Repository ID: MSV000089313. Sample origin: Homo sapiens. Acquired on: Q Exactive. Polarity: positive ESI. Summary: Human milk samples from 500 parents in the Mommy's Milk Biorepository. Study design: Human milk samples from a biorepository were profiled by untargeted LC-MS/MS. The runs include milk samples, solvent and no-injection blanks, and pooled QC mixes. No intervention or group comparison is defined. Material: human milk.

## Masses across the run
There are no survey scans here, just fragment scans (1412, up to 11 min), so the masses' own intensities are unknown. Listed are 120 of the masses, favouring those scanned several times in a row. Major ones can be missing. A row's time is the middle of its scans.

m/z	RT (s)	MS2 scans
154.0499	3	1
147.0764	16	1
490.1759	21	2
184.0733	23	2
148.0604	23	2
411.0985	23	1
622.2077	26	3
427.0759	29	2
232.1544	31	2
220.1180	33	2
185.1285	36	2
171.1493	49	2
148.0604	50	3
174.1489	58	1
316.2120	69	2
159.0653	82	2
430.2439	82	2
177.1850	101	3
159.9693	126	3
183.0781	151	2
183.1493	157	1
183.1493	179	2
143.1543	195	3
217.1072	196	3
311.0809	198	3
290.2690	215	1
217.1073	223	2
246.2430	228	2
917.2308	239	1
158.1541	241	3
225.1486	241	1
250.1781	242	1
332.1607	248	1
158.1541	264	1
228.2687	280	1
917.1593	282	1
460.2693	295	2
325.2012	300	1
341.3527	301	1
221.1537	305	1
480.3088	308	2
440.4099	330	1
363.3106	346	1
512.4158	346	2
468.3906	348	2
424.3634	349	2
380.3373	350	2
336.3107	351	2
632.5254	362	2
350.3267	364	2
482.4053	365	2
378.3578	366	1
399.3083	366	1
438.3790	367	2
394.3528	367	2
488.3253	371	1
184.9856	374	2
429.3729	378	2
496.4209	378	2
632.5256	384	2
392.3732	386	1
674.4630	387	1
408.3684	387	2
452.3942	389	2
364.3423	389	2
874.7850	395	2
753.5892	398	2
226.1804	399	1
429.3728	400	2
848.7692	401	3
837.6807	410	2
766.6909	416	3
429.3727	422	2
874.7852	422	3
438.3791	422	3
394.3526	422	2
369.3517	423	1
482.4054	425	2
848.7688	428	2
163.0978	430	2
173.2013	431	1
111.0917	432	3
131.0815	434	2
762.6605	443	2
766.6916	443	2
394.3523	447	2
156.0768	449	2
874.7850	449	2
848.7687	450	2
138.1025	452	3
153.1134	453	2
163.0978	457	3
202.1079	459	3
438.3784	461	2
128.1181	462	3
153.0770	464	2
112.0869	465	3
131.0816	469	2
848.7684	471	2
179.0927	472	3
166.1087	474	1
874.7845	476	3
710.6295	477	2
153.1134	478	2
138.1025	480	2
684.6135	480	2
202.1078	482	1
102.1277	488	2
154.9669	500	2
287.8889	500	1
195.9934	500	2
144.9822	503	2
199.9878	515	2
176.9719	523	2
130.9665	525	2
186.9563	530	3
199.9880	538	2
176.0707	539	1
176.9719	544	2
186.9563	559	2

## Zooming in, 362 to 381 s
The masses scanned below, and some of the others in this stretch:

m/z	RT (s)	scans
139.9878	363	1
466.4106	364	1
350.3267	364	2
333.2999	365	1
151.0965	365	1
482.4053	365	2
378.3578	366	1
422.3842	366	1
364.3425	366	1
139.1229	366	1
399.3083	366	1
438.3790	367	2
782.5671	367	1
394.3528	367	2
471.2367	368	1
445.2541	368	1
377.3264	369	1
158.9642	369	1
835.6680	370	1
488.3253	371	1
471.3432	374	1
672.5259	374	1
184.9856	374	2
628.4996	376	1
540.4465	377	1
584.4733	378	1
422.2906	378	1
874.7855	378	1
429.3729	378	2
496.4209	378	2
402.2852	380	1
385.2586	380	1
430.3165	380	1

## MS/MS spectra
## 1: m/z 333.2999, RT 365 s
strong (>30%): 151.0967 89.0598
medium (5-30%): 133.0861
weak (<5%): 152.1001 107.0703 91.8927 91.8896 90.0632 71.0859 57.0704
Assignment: [M+H]+ of C19H40O4; a weak lead is 2-[2-(2-tridecoxyethoxy)ethoxy]ethanol, CCCCCCCCCCCCCOCCOCCOCCO or something close to it. Likely class: Organooxygen compounds.
Peaks: 151.0967: C6H15O4+

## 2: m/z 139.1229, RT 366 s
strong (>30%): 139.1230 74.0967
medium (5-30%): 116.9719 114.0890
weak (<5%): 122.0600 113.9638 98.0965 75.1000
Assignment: Tentative composition C8H15N2+.
Peaks: 74.0967: C4H12N+ (C4H3N lost); 139.1230: C8H15N2+ precursor

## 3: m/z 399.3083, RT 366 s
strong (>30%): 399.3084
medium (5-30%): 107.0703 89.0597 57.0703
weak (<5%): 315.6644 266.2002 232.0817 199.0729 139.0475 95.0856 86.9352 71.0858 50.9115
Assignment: [M+Na]+ of C21H44O5; a weak lead is 2-[2-[2-(2-tridecoxyethoxy)ethoxy]ethoxy]ethanol, CCCCCCCCCCCCCOCCOCCOCCOCCO or something close to it. Likely class: Organooxygen compounds. This ion alone may not settle the call.
Peaks: 57.0703: C4H9+; 71.0858: C5H11+; 95.0856: C7H11+; 107.0703: C4H11O3+; 399.3084: C21H44NaO5+ precursor

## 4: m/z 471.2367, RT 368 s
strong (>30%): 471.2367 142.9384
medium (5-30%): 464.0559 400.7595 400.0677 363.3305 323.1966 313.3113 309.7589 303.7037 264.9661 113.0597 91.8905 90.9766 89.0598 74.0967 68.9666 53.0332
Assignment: Fragments with one fitting formula: 113.0597 C6H9O2+, 89.0598 C4H9O2+, 74.0967 C4H12N+. Possible markers: 89.0598 (polyethylene glycol unit).

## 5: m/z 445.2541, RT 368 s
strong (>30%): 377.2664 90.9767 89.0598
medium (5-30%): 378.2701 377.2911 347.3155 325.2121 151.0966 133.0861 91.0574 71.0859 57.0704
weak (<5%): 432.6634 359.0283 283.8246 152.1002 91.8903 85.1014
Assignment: Fragments with one fitting formula: 151.0966 C6H15O4+, 133.0861 C6H13O3+, 89.0598 C4H9O2+, 71.0859 C5H11+. Possible markers: 89.0598 (polyethylene glycol unit).

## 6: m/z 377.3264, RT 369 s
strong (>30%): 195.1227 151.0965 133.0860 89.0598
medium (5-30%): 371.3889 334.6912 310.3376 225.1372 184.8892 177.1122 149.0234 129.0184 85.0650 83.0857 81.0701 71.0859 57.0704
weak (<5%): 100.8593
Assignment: Elutes with scan 3, and together they fit one molecule, C21H44O5, as [M+Na]+ there and [M+H]+ here. [M+H]+ of C21H44O5; a weak lead is 2-[2-[2-(2-tridecoxyethoxy)ethoxy]ethoxy]ethanol, CCCCCCCCCCCCCOCCOCCOCCOCCO or something close to it.
Peaks: 57.0704: C4H9+; 71.0859: C5H11+; 81.0701: C6H9+; 83.0857: C6H11+; 85.0650: C5H9O+; 151.0965: C6H15O4+; 195.1227: C8H19O5+

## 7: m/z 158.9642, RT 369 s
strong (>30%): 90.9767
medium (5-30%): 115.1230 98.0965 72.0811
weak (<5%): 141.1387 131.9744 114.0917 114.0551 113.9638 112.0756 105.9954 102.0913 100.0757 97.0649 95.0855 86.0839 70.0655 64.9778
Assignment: Reads as salt cluster ion. A better scan would help confirm this.

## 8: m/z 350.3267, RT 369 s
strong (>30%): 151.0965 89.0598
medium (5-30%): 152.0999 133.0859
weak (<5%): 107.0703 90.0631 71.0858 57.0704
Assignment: Appears at about the same time as scan 1, and together they fit one molecule, C19H40O4, as [M+H]+ there and [M+NH4]+ here. [M+NH4]+ of C19H40O4; a weak lead is 2-[2-(2-tridecoxyethoxy)ethoxy]ethanol, CCCCCCCCCCCCCOCCOCCOCCO or something close to it. Likely class: Organooxygen compounds.
Peaks: 151.0965: C6H15O4+

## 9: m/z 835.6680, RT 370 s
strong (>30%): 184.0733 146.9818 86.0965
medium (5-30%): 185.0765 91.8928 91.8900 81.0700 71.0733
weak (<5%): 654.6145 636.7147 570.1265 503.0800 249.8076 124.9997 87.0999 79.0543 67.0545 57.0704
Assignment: Tentative composition C47H93N2NaO6P+.
Peaks: 57.0704: C4H9+; 81.0700: C6H9+; 86.0965: C5H12N+; 146.9818: C2H5NaO4P+

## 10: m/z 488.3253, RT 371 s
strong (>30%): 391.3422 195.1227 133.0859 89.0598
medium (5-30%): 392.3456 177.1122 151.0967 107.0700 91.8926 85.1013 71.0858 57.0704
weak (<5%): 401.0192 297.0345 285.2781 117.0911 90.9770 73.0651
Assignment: [M+NH4]+ of C22H46O8S; a weak lead is CCCCCCCCCCCCCCOCCOCCOCCOCCOS(=O)(=O)O or something close to it.
Peaks: 57.0704: C4H9+; 71.0858: C5H11+; 85.1013: C6H13+; 89.0598: C4H9O2+; 107.0700: C4H11O3+; 117.0911: C6H13O2+; 133.0859: C6H13O3+; 151.0967: C6H15O4+; 177.1122: C8H17O4+; 195.1227: C8H19O5+; 285.2781: C18H37O2+; 391.3422: C22H47O5+ (H3NO3S lost)

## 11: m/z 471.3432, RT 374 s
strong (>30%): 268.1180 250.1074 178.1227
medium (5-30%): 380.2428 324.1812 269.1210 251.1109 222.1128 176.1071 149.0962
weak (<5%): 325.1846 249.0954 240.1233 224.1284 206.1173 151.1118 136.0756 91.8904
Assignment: Tentative formulas, best first: C25H47N2O6+, score 0.14. Fragments with one fitting formula: 149.0962 C10H13O+.

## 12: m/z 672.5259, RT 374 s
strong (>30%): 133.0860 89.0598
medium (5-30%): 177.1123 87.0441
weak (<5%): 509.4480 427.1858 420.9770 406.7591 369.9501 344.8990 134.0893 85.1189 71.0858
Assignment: Likely formula C34H70O11 ([M+NH4]+, ion C34H74NO11+). Likely class: Organooxygen compounds.
Possible structures for C34H70O11 [M+NH4]+ (probability): CCCCCCCCCCCCCCOCCOCCOCCOCCOCCOCCOCCOCCOCCOCCO (28%); CCCCCCCCCCCCC(C)OCCOCCOCCOCCOCCOCCOCCOCCOCCOCCO (in silico) (5%); not listed (67%)
Peaks: 87.0441: C4H7O2+; 89.0598: C4H9O2+; 133.0860: C6H13O3+; 177.1123: C8H17O4+

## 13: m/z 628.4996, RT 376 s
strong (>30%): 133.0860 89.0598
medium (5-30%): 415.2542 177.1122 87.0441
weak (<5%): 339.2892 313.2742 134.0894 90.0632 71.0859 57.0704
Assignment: [M+NH4]+ of C32H66O10; a weak lead is CCCCCCCCCCCCCCOCCOCCOCCOCCOCCOCCOCCOCCOCCO or something close to it. Likely class: Organooxygen compounds.
Peaks: 87.0441: C4H7O2+; 89.0598: C4H9O2+; 133.0860: C6H13O3+; 177.1122: C8H17O4+; 415.2542: C18H39O10+

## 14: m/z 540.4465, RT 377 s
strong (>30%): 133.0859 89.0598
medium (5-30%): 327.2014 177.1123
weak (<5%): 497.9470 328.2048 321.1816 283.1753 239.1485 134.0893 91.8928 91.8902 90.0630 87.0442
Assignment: [M+NH4]+ of C28H58O8; a weak lead is CCCCCCCCCCCCCCOCCOCCOCCOCCOCCOCCOCCO or something close to it. Likely class: Organooxygen compounds.
Peaks: 327.2014: C14H31O8+

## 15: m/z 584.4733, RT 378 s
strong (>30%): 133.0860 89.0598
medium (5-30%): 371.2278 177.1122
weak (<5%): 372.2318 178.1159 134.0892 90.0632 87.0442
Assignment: [M+NH4]+ of C30H62O9; a weak lead is CCCCCCCCCCCCCCOCCOCCOCCOCCOCCOCCOCCOCCO or something close to it. Likely class: Organooxygen compounds.
Peaks: 89.0598: C4H9O2+; 133.0860: C6H13O3+; 177.1122: C8H17O4+; 371.2278: C16H35O9+

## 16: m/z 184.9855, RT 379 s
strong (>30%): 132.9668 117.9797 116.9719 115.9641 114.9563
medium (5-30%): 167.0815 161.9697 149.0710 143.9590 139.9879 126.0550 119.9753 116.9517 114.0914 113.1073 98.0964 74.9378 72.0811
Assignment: Reads as inorganic or metal-containing ion.

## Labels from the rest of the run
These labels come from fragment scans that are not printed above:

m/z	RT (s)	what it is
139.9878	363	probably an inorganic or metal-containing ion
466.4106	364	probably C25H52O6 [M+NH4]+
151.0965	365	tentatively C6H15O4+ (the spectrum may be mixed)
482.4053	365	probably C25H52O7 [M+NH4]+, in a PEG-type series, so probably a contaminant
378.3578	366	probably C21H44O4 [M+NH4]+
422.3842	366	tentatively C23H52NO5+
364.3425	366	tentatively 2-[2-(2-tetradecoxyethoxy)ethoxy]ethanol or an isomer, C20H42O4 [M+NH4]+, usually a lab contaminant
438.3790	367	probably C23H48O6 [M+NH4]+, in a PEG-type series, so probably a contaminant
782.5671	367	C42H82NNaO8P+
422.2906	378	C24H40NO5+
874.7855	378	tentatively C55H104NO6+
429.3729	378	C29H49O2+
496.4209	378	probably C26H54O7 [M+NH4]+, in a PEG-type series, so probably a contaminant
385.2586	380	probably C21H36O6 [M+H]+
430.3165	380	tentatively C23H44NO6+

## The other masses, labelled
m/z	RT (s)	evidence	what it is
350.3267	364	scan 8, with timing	probably [M+NH4]+ of the molecule that gives 333.2999 (tentatively 2-[2-(2-tridecoxyethoxy)ethoxy]ethanol or an isomer), usually a lab contaminant
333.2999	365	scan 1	tentatively 2-[2-(2-tridecoxyethoxy)ethoxy]ethanol or an isomer, C19H40O4 [M+H]+, usually a lab contaminant
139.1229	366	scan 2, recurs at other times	tentatively C8H15N2+ (perhaps background, or a peak's tail)
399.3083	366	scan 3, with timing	probably [M+Na]+ of the molecule that gives 377.3264 (C21H44O5), usually a lab contaminant
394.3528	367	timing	probably [M+NH4]+ of the molecule that gives 377.3264 (C21H44O5), usually a lab contaminant
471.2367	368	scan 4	no label
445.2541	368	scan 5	no label
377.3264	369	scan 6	tentatively 2-[2-[2-(2-tridecoxyethoxy)ethoxy]ethoxy]ethanol or an isomer, C21H44O5 [M+H]+, usually a lab contaminant
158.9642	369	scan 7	probably a salt cluster ion
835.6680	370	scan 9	tentatively C47H93N2NaO6P+
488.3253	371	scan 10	tentatively CCCCCCCCCCCCCCOCCOCCOCCOCCOS(=O)(=O)O or an isomer, C22H46O8S [M+NH4]+, usually a lab contaminant
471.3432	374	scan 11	no label
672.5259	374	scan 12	probably C34H70O11 [M+NH4]+, in a PEG-type series, so probably a contaminant
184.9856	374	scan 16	probably an inorganic or metal-containing ion
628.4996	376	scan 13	tentatively CCCCCCCCCCCCCCOCCOCCOCCOCCOCCOCCOCCOCCOCCO or an isomer, C32H66O10 [M+NH4]+, usually a lab contaminant
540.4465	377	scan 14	tentatively CCCCCCCCCCCCCCOCCOCCOCCOCCOCCOCCOCCO or an isomer, C28H58O8 [M+NH4]+, usually a lab contaminant
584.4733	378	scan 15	tentatively CCCCCCCCCCCCCCOCCOCCOCCOCCOCCOCCOCCOCCO or an isomer, C30H62O9 [M+NH4]+, usually a lab contaminant
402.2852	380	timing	probably [M+NH4]+ of the molecule that gives 385.2586 (C21H36O6)

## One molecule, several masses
- At 365 s, 2 masses probably come from one molecule, tentatively 2-[2-(2-tridecoxyethoxy)ethoxy]ethanol or an isomer (C19H40O4), usually a lab contaminant: 333.2999 [M+H]+ and 350.3267 [M+NH4]+.
- At 369 s, 3 masses probably come from one molecule, tentatively 2-[2-[2-(2-tridecoxyethoxy)ethoxy]ethoxy]ethanol or an isomer (C21H44O5), usually a lab contaminant: 377.3264 [M+H]+, 399.3083 [M+Na]+ and 394.3528 [M+NH4]+.
- At 380 s, 2 masses probably come from one molecule, C21H36O6: 385.2586 [M+H]+ and 402.2852 [M+NH4]+.